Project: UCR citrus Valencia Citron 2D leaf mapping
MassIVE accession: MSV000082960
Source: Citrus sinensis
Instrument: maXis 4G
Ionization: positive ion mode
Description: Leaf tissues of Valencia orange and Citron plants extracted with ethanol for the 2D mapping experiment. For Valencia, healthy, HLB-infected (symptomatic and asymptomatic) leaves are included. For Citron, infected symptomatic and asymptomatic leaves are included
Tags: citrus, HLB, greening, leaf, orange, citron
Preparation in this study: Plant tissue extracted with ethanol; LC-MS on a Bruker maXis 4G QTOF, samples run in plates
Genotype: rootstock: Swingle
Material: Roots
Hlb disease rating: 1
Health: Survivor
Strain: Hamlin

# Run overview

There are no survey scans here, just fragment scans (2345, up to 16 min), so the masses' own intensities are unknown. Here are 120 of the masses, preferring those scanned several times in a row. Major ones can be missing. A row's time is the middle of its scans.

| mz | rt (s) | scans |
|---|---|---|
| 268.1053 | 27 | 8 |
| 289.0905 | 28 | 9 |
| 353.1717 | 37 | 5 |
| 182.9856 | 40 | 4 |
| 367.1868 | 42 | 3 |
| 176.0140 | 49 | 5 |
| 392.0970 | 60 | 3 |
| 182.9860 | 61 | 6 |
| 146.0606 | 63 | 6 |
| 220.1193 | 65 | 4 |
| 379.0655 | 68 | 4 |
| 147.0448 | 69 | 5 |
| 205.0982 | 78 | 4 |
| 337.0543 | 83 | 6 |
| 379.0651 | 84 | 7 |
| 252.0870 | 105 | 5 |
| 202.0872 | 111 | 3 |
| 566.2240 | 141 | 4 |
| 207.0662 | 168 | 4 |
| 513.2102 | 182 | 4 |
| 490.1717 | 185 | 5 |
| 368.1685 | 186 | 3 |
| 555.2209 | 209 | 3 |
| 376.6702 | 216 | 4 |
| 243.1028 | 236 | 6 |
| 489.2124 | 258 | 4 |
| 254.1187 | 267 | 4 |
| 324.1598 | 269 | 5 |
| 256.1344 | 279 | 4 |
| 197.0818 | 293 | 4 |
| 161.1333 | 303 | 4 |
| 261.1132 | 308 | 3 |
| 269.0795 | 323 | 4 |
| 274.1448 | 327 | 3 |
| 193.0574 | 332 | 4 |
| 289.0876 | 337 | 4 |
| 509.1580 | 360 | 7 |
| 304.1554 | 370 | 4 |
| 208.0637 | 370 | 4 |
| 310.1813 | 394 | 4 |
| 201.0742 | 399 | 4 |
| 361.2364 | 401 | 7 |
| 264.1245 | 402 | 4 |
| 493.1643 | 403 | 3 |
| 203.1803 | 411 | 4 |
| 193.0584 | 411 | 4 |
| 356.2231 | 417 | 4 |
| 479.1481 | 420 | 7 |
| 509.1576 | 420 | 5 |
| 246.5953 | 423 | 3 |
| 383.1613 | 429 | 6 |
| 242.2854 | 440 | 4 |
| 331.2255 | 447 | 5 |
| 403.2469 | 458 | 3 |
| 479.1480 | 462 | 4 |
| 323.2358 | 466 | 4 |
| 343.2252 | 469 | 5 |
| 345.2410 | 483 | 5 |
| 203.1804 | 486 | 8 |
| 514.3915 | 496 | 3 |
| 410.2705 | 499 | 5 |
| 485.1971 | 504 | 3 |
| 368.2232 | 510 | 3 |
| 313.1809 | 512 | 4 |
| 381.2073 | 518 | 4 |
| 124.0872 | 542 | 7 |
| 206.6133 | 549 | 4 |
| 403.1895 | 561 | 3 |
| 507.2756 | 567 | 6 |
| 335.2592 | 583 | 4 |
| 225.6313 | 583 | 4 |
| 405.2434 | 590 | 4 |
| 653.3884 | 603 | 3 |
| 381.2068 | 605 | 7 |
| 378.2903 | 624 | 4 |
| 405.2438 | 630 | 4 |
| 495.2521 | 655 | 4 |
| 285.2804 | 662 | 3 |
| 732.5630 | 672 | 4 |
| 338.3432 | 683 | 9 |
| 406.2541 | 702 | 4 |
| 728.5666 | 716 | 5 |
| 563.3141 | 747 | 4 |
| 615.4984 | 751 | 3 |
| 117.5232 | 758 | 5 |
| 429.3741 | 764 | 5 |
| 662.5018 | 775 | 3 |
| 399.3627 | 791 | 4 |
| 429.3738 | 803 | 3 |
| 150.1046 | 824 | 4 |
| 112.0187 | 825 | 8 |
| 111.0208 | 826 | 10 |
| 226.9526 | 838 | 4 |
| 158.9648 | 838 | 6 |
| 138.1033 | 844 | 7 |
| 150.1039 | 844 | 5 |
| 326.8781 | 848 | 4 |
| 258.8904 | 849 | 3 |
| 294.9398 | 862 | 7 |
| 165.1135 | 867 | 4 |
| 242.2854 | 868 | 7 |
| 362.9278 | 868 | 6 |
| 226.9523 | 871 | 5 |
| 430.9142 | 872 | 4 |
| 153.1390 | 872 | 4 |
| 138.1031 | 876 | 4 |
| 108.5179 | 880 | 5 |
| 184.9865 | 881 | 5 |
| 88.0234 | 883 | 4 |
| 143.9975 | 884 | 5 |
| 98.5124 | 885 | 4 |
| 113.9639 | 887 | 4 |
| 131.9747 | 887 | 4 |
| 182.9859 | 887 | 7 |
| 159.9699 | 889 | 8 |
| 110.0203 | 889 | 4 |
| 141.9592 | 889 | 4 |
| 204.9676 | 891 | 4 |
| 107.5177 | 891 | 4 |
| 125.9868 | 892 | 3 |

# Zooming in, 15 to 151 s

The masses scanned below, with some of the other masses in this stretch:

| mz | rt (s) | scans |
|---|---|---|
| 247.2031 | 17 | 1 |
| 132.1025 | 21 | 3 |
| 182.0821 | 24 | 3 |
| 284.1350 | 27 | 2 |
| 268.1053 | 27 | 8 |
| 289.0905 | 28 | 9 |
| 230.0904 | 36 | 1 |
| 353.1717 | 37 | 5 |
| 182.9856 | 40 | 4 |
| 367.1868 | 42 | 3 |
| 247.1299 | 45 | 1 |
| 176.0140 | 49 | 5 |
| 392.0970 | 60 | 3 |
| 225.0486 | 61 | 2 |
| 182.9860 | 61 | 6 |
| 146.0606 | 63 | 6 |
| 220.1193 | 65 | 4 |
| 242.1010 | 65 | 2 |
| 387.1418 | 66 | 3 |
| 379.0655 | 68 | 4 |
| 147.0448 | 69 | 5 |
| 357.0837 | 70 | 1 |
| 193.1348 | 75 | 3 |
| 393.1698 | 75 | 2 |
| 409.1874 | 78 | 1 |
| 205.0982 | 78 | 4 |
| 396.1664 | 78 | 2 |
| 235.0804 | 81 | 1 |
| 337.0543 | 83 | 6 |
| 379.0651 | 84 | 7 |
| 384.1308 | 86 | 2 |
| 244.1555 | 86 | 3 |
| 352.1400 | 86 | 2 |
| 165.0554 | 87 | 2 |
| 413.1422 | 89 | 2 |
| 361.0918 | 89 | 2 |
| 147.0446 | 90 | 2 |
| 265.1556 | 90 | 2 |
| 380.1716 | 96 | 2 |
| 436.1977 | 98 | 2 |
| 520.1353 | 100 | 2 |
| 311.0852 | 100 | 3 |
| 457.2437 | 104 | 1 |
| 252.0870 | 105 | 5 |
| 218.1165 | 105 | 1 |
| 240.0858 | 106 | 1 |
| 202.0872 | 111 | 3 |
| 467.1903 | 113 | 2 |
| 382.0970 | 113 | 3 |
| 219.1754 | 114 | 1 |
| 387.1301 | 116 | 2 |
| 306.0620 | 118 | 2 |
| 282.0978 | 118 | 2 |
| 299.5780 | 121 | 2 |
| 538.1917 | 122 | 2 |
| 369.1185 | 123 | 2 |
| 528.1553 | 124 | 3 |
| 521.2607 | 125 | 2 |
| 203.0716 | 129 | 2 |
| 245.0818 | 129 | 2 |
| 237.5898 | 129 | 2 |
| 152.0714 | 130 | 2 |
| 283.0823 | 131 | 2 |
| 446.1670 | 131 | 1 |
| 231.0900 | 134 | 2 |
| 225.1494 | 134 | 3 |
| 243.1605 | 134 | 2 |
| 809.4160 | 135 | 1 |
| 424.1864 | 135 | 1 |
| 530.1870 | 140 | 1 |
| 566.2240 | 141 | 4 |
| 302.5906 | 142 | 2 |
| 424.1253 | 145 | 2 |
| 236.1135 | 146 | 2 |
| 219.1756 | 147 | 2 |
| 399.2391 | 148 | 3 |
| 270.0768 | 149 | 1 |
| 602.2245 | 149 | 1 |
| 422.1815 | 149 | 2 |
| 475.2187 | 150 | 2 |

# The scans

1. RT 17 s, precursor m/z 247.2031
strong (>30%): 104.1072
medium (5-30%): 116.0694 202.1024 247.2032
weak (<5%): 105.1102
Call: Tentative composition C12H27N2O3+.
Fragment ions: 104.1072 C5H14NO+; 247.2032 precursor

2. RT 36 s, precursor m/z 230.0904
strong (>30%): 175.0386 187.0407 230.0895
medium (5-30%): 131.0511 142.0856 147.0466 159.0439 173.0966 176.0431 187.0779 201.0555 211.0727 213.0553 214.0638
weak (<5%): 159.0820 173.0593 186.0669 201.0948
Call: Tentative composition C14H13O3+. The selected precursor is its M+1 isotope peak.

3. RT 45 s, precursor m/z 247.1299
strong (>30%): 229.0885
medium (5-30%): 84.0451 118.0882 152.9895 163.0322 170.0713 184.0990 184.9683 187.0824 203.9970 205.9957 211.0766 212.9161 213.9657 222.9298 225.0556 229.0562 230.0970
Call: Neutral losses: C5H7NO3 to 118.0882. Low-mass fragments fit 118.0882 C5H12NO2+, 84.0451 C4H6NO+. Often a marker: 84.0451 (glutamate or glutamine fragment); isomers are possible.

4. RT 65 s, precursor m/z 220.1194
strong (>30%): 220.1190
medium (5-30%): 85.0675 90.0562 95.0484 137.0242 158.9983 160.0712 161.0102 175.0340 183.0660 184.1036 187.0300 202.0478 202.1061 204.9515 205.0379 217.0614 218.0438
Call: Composition C9H18NO5+; not identified further. This scan alone may not settle the call.

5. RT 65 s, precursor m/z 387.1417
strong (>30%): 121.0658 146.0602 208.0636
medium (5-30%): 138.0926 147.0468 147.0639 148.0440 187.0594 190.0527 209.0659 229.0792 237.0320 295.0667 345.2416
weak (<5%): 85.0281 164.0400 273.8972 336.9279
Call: C16H23N2O9+; most likely C16H19NO9 as [M+NH4]+. No structure assigned. This scan alone may not settle the call.
Possible structures for C16H19NO9 [M+NH4]+ (probability): 21% O=C(O)CC1(OC2OC(CO)C(O)C(O)C2O)C(=O)Nc2ccccc21; 13% O=C(O)CC1(O)C(=O)N(C2OC(CO)C(O)C(O)C2O)c2ccccc21; 6% O=C(O)C1=CC(O)c2cccc(OC3OC(CO)C(O)C(O)C3O)c2N1; 60% none of these
Fragment ions: 85.0281 C4H5O2+; 121.0658 C8H9O+; 138.0926 C8H12NO+; 146.0602 C9H8NO+; 187.0594 C8H11O5+

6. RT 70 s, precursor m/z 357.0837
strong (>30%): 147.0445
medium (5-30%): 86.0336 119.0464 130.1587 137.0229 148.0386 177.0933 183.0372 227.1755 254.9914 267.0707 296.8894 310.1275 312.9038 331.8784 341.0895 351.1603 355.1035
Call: Likely Coumaroyl + C6H9O8, O=C(C=Cc1ccc(O)cc1)OC(C(=O)O)C(O)C(O)C(O)C(=O)O (C15H16O10, [M+H]+). This scan alone may not settle the call.
Possible structures for C15H16O10 [M+H]+ (probability): 73% Coumaroyl + C6H9O8, O=C(C=Cc1ccc(O)cc1)OC(C(=O)O)C(O)C(O)C(O)C(=O)O; 27% none of these
Fragment ions: 137.0229 C7H5O3+; 147.0445 C9H7O2+ coumaroyl acylium; 177.0933 C11H13O2+

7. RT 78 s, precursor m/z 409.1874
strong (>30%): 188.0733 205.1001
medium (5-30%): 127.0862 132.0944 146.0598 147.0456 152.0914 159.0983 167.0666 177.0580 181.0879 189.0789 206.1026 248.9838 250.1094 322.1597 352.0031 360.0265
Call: Tentative composition C22H25N4O4+.
Fragment ions: 127.0862 C6H11N2O+; 146.0598 C9H8NO+; 147.0456 C9H7O2+; 152.0914 C5H14NO4+; 181.0879 C10H13O3+; 205.1001 C16H13+; 250.1094 C13H16NO4+

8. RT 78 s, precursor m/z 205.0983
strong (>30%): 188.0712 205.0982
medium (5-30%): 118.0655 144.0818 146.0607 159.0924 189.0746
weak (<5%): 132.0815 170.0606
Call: C11H12N2O2, seen as [M+H]+. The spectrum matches Tryptophan, c12ccccc1[nH]cc2CC(N)C(=O)O (MSI level 2). Could also be O=C(O)CNCc1c[nH]c2ccccc12.
Fragment ions: 118.0655 C8H8N+; 132.0815 C9H10N+; 144.0818 C10H10N+; 146.0607 C9H8NO+; 159.0924 C10H11N2+; 170.0606 C11H8NO+; 188.0712 C11H10NO2+; 205.0982 precursor

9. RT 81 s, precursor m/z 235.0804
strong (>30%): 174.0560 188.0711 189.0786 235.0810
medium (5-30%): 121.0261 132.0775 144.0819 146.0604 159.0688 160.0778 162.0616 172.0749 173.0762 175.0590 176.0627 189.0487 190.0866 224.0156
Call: Tentative composition C12H12NO4+. The selected precursor is its M+1 isotope peak.

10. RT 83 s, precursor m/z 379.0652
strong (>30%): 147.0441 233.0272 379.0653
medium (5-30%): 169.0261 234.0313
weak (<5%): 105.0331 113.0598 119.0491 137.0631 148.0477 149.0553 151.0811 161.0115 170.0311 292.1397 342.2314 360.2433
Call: [M+Na]+ of C15H16O10; best candidate, uncertain: Coumaroyl + C6H9O8, O=C(C=Cc1ccc(O)cc1)OC(C(=O)O)C(O)C(O)C(O)C(=O)O.
Possible structures for C15H16O10 [M+Na]+ (probability): 63% Coumaroyl + C6H9O8, O=C(C=Cc1ccc(O)cc1)OC(C(=O)O)C(O)C(O)C(O)C(=O)O; 37% none of these
Fragment ions: 105.0331 C7H5O+; 119.0491 C8H7O+; 147.0441 C9H7O2+; 169.0261 C9H6NaO2+; 233.0272 C6H10NaO8+; 379.0653 precursor

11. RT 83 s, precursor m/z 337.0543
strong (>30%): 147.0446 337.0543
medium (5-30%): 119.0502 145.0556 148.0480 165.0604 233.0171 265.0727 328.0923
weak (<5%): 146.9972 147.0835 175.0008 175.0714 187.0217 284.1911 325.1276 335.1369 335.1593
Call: Unknown.

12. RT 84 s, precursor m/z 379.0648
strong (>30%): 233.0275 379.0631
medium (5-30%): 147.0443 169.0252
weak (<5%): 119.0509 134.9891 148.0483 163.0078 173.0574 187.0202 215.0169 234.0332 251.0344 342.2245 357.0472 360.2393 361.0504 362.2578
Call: Tentative composition C15H16NaO10+. This scan alone may not settle the call.
Possible structures for C15H16O10 [M+Na]+ (probability): 14% Coumaroyl + C6H9O8, O=C(C=Cc1ccc(O)cc1)OC(C(=O)O)C(O)C(O)C(O)C(=O)O; 86% none of these
Fragment ions: 119.0509 C8H7O+; 147.0443 C9H7O2+; 169.0252 C9H6NaO2+; 215.0169 C6H8NaO7+; 233.0275 C6H10NaO8+; 379.0631 precursor

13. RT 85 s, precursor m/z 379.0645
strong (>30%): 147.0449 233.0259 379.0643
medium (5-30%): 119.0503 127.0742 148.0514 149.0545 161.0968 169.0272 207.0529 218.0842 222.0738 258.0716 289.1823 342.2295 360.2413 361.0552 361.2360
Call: Tentative composition C15H16NaO10+. This scan alone may not settle the call.
Possible structures for C15H16O10 [M+Na]+ (probability): 14% Coumaroyl + C6H9O8, O=C(C=Cc1ccc(O)cc1)OC(C(=O)O)C(O)C(O)C(O)C(=O)O; 86% none of these
Fragment ions: 119.0503 C8H7O+; 147.0449 C9H7O2+; 161.0968 C11H13O+; 169.0272 C9H6NaO2+; 233.0259 C6H10NaO8+; 361.0552 C15H14NaO9+; 379.0643 precursor

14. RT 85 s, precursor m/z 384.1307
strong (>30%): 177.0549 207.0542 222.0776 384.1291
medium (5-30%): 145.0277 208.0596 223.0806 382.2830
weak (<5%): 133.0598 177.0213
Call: C17H22NO9+; most likely C17H21NO9 as [M+H]+. No structure assigned.
Fragment ions: 145.0277 C9H5O2+; 177.0549 C10H9O3+; 222.0776 C11H12NO4+; 384.1291 precursor

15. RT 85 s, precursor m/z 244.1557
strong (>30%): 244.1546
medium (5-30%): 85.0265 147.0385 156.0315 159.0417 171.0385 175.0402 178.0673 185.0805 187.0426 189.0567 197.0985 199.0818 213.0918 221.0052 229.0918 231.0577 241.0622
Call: Tentative composition C12H22NO4+. This scan alone may not settle the call.

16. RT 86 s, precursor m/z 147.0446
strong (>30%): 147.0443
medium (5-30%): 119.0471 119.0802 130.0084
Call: Composition C9H7O2+; not identified further. This scan alone may not settle the call.

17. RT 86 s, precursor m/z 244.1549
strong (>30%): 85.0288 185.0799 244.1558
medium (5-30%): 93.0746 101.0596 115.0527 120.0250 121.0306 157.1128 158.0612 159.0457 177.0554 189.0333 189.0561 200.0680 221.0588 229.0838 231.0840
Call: Tentative composition C12H22NO4+.

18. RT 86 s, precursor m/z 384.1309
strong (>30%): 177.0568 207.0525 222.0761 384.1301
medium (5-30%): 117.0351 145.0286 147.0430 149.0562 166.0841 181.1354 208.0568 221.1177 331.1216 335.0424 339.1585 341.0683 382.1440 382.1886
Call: C17H22NO9+; most likely C17H21NO9 as [M+H]+. No structure assigned. This scan alone may not settle the call.
Fragment ions: 117.0351 C8H5O+; 145.0286 C9H5O2+; 177.0568 C10H9O3+; 207.0525 C7H11O7+; 221.1177 C13H17O3+; 222.0761 C11H12NO4+; 384.1301 precursor

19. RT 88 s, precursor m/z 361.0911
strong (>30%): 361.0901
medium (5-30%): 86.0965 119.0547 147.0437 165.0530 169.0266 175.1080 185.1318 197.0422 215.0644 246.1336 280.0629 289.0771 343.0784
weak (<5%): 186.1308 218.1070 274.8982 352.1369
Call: Low-mass fragments fit 86.0965 C5H12N+. Often a marker: 86.0965 (leucine or isoleucine immonium); isomers are possible.

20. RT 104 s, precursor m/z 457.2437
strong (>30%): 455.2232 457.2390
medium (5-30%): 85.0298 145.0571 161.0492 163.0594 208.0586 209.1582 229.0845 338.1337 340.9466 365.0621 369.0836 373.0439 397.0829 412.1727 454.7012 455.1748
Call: Tentative composition C21H38NaO9+. This ion alone may not settle the call.

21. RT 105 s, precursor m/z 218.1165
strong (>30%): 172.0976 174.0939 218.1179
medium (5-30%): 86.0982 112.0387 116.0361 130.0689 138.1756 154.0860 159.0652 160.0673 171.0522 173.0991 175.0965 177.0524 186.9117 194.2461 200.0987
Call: Composition C13H16NO2+; not identified further. This scan alone may not settle the call. Much of the strong signal is not assigned to this ion.

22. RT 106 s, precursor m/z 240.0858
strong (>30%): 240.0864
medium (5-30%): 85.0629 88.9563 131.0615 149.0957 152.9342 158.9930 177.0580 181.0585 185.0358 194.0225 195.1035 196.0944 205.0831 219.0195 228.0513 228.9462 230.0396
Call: Tentative composition C9H15NNaO5+. This ion alone may not settle the call.

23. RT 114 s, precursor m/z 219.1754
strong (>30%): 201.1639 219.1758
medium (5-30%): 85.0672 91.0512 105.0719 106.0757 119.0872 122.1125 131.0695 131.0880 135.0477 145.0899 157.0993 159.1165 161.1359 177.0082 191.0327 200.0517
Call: Tentative composition C15H23O+.
Fragment ions: 119.0872 C9H11+; 159.1165 C12H15+; 201.1639 C15H21+; 219.1758 precursor

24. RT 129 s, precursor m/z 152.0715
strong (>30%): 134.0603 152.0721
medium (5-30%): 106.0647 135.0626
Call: Likely N-Methylanthranilic Acid, CNc1ccccc1C(=O)O (C8H9NO2, [M+H]+).
Possible structures for C8H9NO2 [M+H]+ (probability): 79% N-Methylanthranilic Acid, CNc1ccccc1C(=O)O; 5% 1,3-dihydroindole-2,2-diol, OC1(O)Cc2ccccc2N1; 16% none of these
Fragment ions: 106.0647 C7H8N+; 134.0603 C8H8NO+; 152.0721 precursor

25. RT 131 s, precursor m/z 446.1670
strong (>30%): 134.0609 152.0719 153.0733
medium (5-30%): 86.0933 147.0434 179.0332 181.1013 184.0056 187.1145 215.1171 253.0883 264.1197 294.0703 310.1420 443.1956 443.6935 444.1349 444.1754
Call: C19H28NO11+; most likely C19H27NO11 as [M+H]+. No structure assigned. This scan alone may not settle the call.
Possible structures for C19H27NO11 [M+H]+ (probability): 6% Lucuminamide, NC(=O)C(OC1OC(COC2OCC(O)C(O)C2O)C(O)C(O)C1O)c1ccccc1; 4% CNc1ccccc1C(=O)OC1OC(COC2OCC(O)C(O)C2O)C(O)C(O)C1O (in silico); 3% CNc1ccccc1C(=O)OC1OC(COC2OCC(O)(CO)C2O)C(O)C(O)C1O (in silico); 87% none of these
Fragment ions: 134.0609 C8H8NO+; 147.0434 C9H7O2+; 152.0719 C8H10NO2+; 179.0332 C9H7O4+; 181.1013 C14H13+; 253.0883 C16H13O3+

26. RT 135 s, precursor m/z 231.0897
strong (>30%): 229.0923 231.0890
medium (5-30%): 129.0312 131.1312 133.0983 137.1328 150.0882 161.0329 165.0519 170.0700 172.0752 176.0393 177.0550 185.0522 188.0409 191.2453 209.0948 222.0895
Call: Unassigned.

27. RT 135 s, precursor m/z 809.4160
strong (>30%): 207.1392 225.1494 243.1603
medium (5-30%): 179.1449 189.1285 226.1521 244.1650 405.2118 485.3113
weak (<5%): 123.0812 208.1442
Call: Tentative composition C38H65O18+.
Fragment ions: 179.1449 C12H19O+; 189.1285 C13H17O+; 207.1392 C13H19O2+; 225.1494 C13H21O3+; 243.1603 C13H23O4+; 405.2118 C19H33O9+; 485.3113 C26H45O8+

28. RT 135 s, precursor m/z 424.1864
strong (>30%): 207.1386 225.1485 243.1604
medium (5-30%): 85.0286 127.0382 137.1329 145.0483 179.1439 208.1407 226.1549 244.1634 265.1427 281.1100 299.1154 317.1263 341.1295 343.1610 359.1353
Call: Low-mass fragments fit 137.1329 C10H17+, 85.0286 C4H5O2+.

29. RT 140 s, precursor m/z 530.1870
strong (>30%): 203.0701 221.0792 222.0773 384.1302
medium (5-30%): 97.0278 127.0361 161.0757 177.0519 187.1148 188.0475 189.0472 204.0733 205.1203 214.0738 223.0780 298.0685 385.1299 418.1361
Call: Tentative composition C23H32NO13+.
Fragment ions: 97.0278 C5H5O2+; 203.0701 C12H11O3+; 214.0738 C9H12NO5+; 222.0773 C11H12NO4+; 384.1302 C17H22NO9+; 385.1299 C21H21O7+; 418.1361 C17H24NO11+

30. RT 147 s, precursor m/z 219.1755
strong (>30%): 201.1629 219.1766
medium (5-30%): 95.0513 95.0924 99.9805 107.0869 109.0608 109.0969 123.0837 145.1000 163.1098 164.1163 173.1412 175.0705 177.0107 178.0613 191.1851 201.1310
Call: Tentative composition C15H23O+.

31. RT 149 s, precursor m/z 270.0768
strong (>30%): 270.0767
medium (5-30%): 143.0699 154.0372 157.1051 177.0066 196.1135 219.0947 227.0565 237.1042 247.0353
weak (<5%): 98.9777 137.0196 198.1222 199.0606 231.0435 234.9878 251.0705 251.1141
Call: Tentative composition C15H12NO4+. This scan alone may not settle the call.

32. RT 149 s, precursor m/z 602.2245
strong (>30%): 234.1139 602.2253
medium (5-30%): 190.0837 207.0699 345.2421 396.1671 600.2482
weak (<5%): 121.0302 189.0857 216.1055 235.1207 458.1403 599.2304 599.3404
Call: Tentative composition C30H36NO12+.
Fragment ions: 234.1139 C13H16NO3+; 396.1671 C19H26NO8+; 602.2253 precursor

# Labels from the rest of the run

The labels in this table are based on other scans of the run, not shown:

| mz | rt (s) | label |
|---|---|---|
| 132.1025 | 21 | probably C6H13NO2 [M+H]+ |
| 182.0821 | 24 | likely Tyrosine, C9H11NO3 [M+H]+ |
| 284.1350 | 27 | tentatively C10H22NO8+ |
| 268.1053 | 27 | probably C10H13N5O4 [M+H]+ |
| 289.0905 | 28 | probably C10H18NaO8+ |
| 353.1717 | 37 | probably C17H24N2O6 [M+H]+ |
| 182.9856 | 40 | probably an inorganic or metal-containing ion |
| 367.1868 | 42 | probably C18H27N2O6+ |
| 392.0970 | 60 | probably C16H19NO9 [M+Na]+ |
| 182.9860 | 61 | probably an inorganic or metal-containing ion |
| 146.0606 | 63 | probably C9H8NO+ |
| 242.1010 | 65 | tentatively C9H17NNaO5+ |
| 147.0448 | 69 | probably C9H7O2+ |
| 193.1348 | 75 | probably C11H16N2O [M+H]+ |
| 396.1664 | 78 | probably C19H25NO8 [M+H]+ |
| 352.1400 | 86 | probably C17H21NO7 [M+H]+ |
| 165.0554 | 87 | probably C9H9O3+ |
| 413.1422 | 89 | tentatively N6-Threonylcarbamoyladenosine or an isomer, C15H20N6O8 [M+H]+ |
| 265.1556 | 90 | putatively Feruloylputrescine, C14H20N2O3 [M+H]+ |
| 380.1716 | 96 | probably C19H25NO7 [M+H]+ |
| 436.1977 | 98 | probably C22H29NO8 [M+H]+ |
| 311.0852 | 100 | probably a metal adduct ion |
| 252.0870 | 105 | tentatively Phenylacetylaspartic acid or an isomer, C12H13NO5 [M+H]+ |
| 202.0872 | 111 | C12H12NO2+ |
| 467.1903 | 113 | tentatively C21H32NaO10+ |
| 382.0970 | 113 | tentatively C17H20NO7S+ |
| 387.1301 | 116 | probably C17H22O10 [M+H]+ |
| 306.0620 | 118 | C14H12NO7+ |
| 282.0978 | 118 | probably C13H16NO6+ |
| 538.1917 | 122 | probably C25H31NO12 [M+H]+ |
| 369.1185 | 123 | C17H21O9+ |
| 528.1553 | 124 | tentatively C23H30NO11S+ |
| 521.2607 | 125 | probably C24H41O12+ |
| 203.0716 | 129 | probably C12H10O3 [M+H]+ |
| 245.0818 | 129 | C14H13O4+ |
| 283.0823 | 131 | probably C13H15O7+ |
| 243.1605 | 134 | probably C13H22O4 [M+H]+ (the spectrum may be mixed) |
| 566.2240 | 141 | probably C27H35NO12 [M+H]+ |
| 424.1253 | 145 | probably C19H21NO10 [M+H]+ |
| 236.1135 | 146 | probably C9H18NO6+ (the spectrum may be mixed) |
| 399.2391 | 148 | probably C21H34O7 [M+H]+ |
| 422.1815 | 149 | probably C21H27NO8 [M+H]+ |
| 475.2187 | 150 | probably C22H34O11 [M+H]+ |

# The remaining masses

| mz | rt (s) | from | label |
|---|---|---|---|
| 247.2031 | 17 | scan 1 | tentatively C12H27N2O3+ |
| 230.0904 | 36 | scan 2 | perhaps an isotope peak of C14H13O3+ |
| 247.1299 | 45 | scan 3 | unlabelled |
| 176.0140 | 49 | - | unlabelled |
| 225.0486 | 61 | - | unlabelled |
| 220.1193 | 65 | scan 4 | probably C9H18NO5+ |
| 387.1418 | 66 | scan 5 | probably C16H19NO9 [M+NH4]+ |
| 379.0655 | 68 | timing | probably [M+Na]+ of the molecule that gives 357.0837 (likely Coumaroyl + C6H9O8) |
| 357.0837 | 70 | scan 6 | likely Coumaroyl + C6H9O8, C15H16O10 [M+H]+ |
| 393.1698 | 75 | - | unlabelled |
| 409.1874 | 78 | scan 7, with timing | probably [2M+H]+ of the molecule that gives 205.0982 (putatively Tryptophan or an isomer) |
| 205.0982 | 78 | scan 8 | putatively Tryptophan or an isomer, C11H12N2O2 [M+H]+ |
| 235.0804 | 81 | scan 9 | perhaps an isotope peak of C12H12NO4+ |
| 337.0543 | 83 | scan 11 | unlabelled |
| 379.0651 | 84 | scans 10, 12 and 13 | tentatively Coumaroyl + C6H9O8, C15H16O10 [M+Na]+ |
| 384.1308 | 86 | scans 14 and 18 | probably C17H21NO9 [M+H]+ |
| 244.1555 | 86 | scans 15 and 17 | tentatively C12H22NO4+ |
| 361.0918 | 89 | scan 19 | unlabelled |
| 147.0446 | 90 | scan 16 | probably C9H7O2+ |
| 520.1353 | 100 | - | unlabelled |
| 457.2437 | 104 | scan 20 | tentatively C21H38NaO9+ |
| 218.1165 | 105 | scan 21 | probably C13H16NO2+ (the spectrum may be mixed) |
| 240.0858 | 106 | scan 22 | tentatively C9H15NNaO5+ |
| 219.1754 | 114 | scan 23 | tentatively C15H23O+ |
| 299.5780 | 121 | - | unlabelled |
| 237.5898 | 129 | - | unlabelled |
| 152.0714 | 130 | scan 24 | likely N-Methylanthranilic Acid, C8H9NO2 [M+H]+ |
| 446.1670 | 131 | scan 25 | probably C19H27NO11 [M+H]+ |
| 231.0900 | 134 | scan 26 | unlabelled |
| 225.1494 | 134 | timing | probably [M+H-H2O]+ of the molecule that gives 243.1605 (C13H22O4) |
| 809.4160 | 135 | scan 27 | tentatively C38H65O18+ |
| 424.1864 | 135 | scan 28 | unlabelled |
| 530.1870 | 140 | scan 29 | tentatively C23H32NO13+ |
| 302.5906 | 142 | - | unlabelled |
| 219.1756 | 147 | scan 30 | tentatively C15H23O+ |
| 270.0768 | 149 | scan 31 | tentatively C15H12NO4+ |
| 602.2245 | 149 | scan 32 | tentatively C30H36NO12+ |

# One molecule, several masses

- At 70 s, 2 masses probably come from one molecule, likely Coumaroyl + C6H9O8 (C15H16O10): 357.0837 [M+H]+ and 379.0655 [M+Na]+.
- At 78 s, 2 masses probably come from one molecule, putatively Tryptophan or an isomer (C11H12N2O2): 205.0982 [M+H]+ and 409.1874 [2M+H]+.
- At 134 s, 2 masses probably come from one molecule, C13H22O4: 243.1605 [M+H]+ and 225.1494 [M+H-H2O]+.